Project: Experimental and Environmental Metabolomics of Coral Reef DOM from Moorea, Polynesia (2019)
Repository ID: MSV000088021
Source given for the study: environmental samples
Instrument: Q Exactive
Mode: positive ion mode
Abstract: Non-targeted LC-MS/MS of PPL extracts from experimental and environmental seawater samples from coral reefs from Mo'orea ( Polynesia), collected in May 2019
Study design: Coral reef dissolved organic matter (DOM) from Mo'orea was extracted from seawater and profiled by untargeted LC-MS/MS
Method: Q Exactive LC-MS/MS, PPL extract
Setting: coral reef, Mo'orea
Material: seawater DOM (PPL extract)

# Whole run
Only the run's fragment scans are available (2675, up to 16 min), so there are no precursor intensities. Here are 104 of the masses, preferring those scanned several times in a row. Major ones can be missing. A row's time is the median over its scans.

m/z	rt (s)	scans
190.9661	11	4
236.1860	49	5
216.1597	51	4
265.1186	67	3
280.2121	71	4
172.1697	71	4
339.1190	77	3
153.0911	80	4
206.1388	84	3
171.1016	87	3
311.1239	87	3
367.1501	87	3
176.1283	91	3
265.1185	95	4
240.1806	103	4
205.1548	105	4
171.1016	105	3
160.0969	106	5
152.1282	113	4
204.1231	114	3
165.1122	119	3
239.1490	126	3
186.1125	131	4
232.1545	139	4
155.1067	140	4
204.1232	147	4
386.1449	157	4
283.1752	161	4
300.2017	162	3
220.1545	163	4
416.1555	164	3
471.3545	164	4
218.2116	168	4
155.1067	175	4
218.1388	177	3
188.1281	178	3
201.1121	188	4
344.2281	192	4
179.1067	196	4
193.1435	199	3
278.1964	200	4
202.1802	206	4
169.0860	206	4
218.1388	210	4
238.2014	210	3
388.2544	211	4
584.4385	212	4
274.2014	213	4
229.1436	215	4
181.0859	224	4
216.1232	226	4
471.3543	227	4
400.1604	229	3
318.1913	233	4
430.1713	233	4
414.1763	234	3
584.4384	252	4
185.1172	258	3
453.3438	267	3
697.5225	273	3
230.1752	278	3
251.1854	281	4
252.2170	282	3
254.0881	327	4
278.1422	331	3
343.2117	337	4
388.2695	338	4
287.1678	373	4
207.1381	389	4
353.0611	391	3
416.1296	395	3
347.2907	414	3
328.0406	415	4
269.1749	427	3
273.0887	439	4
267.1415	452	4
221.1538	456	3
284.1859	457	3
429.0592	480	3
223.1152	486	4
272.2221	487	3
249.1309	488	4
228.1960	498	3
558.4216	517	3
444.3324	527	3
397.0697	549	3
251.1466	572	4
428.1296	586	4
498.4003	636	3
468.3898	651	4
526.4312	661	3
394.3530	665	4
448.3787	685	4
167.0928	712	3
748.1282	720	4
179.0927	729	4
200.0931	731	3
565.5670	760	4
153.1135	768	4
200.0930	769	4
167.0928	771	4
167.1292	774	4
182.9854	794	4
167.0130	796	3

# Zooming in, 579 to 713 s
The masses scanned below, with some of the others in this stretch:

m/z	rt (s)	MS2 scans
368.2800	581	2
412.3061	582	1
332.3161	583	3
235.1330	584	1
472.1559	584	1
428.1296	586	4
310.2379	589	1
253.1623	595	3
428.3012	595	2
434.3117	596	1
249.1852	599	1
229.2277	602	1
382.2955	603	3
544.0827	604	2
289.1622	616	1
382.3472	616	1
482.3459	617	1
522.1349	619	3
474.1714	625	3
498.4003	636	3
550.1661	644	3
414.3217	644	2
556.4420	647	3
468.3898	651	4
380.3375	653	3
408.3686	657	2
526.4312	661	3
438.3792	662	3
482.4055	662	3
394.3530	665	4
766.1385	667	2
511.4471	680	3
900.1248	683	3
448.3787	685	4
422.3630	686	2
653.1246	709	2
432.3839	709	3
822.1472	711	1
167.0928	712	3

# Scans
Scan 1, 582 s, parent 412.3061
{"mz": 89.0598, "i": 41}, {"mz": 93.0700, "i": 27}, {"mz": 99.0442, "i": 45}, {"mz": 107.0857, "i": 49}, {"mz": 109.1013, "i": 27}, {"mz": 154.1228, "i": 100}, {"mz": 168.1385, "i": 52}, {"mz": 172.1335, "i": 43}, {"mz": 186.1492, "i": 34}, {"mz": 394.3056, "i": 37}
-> Composition C23H42NO5+; not identified further. Estimated probability 0.91.
Fragment ions: 93.0700 C7H9+; 99.0442 C5H7O2+; 107.0857 C8H11+; 109.1013 C8H13+; 154.1228 C9H16NO+; 168.1385 C10H18NO+; 172.1335 C9H18NO2+; 186.1492 C10H20NO2+

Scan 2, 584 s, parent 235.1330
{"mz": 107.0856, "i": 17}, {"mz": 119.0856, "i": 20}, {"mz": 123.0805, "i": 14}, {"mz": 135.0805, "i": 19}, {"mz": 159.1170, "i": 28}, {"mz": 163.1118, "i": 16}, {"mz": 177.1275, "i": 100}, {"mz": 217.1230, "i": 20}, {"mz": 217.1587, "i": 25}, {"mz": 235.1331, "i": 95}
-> Likely formula C14H18O3 ([M+H]+, ion C14H19O3+). Estimated probability 0.83.
Fragment ions: 107.0856 C8H11+ (C6H8O3 lost); 119.0856 C9H11+ (C5H8O3 lost); 135.0805 C9H11O+ (C5H8O2 lost); 159.1170 C12H15+ (C2H4O3 lost); 163.1118 C11H15O+ (C3H4O2 lost); 177.1275 C12H17O+ (C2H2O2 lost); 217.1230 C14H17O2+ (H2O lost); 235.1331 C14H19O3+ precursor

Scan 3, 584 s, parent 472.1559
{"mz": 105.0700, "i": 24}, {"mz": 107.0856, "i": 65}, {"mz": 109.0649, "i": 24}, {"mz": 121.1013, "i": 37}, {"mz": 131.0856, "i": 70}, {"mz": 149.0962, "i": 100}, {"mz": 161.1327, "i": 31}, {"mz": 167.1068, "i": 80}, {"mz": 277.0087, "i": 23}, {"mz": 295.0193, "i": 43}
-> Fragments with one fitting formula: 167.1068 C10H15O2+, 161.1327 C12H17+, 149.0962 C10H13O+, 131.0856 C10H11+, 109.0649 C7H9O+, 107.0856 C8H11+, 105.0700 C8H9+. Candidate ion formulas, none certain: C19H26N3O11+ 0.44; C28H23FNO5+ 0.10. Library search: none.

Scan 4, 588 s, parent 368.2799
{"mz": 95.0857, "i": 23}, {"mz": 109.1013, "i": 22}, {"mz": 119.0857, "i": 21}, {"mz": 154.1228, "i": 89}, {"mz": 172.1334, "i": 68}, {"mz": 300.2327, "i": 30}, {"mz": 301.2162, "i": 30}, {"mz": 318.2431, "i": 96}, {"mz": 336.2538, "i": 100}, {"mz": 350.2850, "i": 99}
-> Composition C21H38NO4+; not identified further. Estimated probability 0.99.
Fragment ions: 95.0857 C7H11+; 109.1013 C8H13+; 119.0857 C9H11+; 154.1228 C9H16NO+; 172.1334 C9H18NO2+ (C12H20O2 lost); 300.2327 C20H30NO+; 301.2162 C20H29O2+; 318.2431 C20H32NO2+; 336.2538 C20H34NO3+ (CH4O lost)

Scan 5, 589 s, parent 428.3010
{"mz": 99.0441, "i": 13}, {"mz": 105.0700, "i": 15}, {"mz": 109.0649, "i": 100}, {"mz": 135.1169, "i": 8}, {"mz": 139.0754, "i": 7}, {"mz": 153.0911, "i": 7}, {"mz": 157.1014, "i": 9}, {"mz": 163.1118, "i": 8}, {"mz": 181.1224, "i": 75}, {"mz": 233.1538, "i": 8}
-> Composition C23H42NO6+; not identified further. Estimated probability 0.98.
Fragment ions: 99.0441 C5H7O2+; 105.0700 C8H9+; 109.0649 C7H9O+; 135.1169 C10H15+; 139.0754 C8H11O2+; 153.0911 C9H13O2+; 157.1014 C12H13+; 163.1118 C11H15O+; 181.1224 C11H17O2+; 233.1538 C15H21O2+

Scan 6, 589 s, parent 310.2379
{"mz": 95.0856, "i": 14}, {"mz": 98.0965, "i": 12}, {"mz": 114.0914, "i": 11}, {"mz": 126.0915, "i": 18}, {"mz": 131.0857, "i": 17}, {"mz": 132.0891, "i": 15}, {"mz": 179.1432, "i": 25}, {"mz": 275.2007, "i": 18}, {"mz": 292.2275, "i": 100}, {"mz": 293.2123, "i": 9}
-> Composition C18H32NO3+; not identified further. Estimated probability 1.00.
Fragment ions: 95.0856 C7H11+; 98.0965 C6H12N+; 114.0914 C6H12NO+ (C12H20O2 lost); 126.0915 C7H12NO+ (C11H20O2 lost); 131.0857 C10H11+; 179.1432 C12H19O+ (C6H13NO2 lost); 275.2007 C18H27O2+ (H2O + NH3 lost); 292.2275 C18H30NO2+ (H2O lost); 293.2123 C18H29O3+ (NH3 lost)

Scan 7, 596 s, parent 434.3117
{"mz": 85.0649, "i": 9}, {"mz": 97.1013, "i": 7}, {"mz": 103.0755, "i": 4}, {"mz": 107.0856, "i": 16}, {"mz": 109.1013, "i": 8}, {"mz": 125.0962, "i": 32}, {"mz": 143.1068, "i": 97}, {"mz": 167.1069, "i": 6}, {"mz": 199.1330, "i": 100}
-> Likely formula C22H40O7 ([M+NH4]+, ion C22H44NO7+). Estimated probability 0.90.
Fragment ions: 85.0649 C5H9O+; 97.1013 C7H13+; 103.0755 C5H11O2+; 107.0856 C8H11+; 109.1013 C8H13+; 125.0962 C8H13O+; 143.1068 C8H15O2+; 167.1069 C10H15O2+; 199.1330 C11H19O3+

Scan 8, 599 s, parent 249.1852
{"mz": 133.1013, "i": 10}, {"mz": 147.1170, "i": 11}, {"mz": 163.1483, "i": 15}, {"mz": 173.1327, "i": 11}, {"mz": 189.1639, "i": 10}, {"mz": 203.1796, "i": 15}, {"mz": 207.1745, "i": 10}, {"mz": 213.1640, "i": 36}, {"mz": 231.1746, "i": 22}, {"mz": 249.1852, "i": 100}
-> Likely formula C16H24O2 ([M+H]+, ion C16H25O2+). Estimated probability 0.77.
Fragment ions: 133.1013 C10H13+ (C6H12O2 lost); 147.1170 C11H15+ (C5H10O2 lost); 163.1483 C12H19+ (C4H6O2 lost); 173.1327 C13H17+ (C3H8O2 lost); 189.1639 C14H21+ (C2H4O2 lost); 203.1796 C15H23+ (CH2O2 lost); 207.1745 C14H23O+ (C2H2O lost); 213.1640 C16H21+ (2 H2O lost); 231.1746 C16H23O+ (H2O lost); 249.1852 C16H25O2+ precursor

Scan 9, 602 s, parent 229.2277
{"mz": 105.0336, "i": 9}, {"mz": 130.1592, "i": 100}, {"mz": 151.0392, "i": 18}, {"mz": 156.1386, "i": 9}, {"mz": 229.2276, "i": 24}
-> Likely formula C13H28N2O ([M+H]+, ion C13H29N2O+). Estimated probability 0.98.
Fragment ions: 130.1592 C8H20N+ (C5H9NO lost); 156.1386 C9H18NO+ (C4H11N lost); 229.2276 C13H29N2O+ precursor
Candidates for C13H28N2O [M+H]+, with the chance of each: 22% 1,1,3-tributylurea, CCCCNC(=O)N(CCCC)CCCC; 78% something else

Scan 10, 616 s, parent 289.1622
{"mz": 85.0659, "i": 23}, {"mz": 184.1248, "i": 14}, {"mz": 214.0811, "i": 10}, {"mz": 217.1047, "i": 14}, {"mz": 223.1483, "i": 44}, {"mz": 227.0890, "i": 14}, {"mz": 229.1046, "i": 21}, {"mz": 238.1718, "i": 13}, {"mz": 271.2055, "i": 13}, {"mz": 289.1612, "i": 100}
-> No formula scored well. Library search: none.

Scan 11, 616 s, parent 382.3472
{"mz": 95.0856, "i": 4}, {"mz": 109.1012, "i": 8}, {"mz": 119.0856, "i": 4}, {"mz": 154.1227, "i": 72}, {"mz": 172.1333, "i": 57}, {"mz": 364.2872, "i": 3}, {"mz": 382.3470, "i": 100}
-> Fragments with one fitting formula: 172.1333 C9H18NO2+, 154.1227 C9H16NO+, 119.0856 C9H11+, 109.1012 C8H13+, 95.0856 C7H11+. No formula scored well. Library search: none.

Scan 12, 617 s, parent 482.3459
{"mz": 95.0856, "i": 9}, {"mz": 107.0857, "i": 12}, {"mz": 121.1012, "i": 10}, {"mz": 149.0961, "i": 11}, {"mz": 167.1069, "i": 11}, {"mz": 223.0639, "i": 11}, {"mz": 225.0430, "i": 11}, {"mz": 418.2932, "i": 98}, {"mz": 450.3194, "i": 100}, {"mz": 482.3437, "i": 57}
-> Neutral losses: CH4O to 450.3194. Fragments with one fitting formula: 167.1069 C10H15O2+, 149.0961 C10H13O+, 107.0857 C8H11+, 95.0856 C7H11+. No formula scored well. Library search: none.

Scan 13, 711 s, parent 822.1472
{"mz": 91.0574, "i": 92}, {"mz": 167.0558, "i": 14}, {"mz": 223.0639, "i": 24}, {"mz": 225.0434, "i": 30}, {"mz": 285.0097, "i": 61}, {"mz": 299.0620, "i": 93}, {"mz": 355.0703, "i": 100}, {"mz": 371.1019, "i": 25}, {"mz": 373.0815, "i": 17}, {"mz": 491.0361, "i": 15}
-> Likely siloxane background ion. Estimated probability 0.95.

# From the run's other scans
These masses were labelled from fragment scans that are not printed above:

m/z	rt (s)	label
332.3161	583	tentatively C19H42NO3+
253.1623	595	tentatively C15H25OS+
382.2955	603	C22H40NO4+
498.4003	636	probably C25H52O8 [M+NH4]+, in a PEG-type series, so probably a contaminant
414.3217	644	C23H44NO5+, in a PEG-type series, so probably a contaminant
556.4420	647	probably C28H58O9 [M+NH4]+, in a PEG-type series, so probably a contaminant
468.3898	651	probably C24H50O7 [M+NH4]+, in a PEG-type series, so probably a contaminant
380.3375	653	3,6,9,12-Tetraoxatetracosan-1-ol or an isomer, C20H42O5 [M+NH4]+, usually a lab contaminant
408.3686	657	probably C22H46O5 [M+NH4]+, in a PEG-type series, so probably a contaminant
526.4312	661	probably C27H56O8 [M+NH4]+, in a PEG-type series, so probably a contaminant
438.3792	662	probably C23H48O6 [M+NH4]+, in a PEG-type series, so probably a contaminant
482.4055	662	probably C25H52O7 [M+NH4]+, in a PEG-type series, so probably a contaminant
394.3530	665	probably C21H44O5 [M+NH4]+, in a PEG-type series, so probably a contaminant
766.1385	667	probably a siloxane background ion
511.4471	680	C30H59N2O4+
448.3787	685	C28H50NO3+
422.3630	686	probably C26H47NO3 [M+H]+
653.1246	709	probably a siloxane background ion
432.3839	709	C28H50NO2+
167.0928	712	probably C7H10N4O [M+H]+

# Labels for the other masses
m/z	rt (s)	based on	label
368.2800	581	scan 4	C21H38NO4+
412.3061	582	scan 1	C23H42NO5+
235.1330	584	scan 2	probably C14H18O3 [M+H]+
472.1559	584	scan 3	unlabelled
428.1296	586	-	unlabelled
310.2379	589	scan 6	C18H32NO3+
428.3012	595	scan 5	C23H42NO6+
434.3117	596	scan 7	probably C22H40O7 [M+NH4]+
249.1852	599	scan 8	probably C16H24O2 [M+H]+
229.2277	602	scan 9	probably C13H28N2O [M+H]+
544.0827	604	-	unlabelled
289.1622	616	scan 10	unlabelled
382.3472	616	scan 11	unlabelled
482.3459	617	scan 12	unlabelled
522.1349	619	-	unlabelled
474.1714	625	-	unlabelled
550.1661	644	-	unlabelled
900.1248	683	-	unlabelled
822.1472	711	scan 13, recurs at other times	probably a siloxane background ion (perhaps background, or a peak's tail)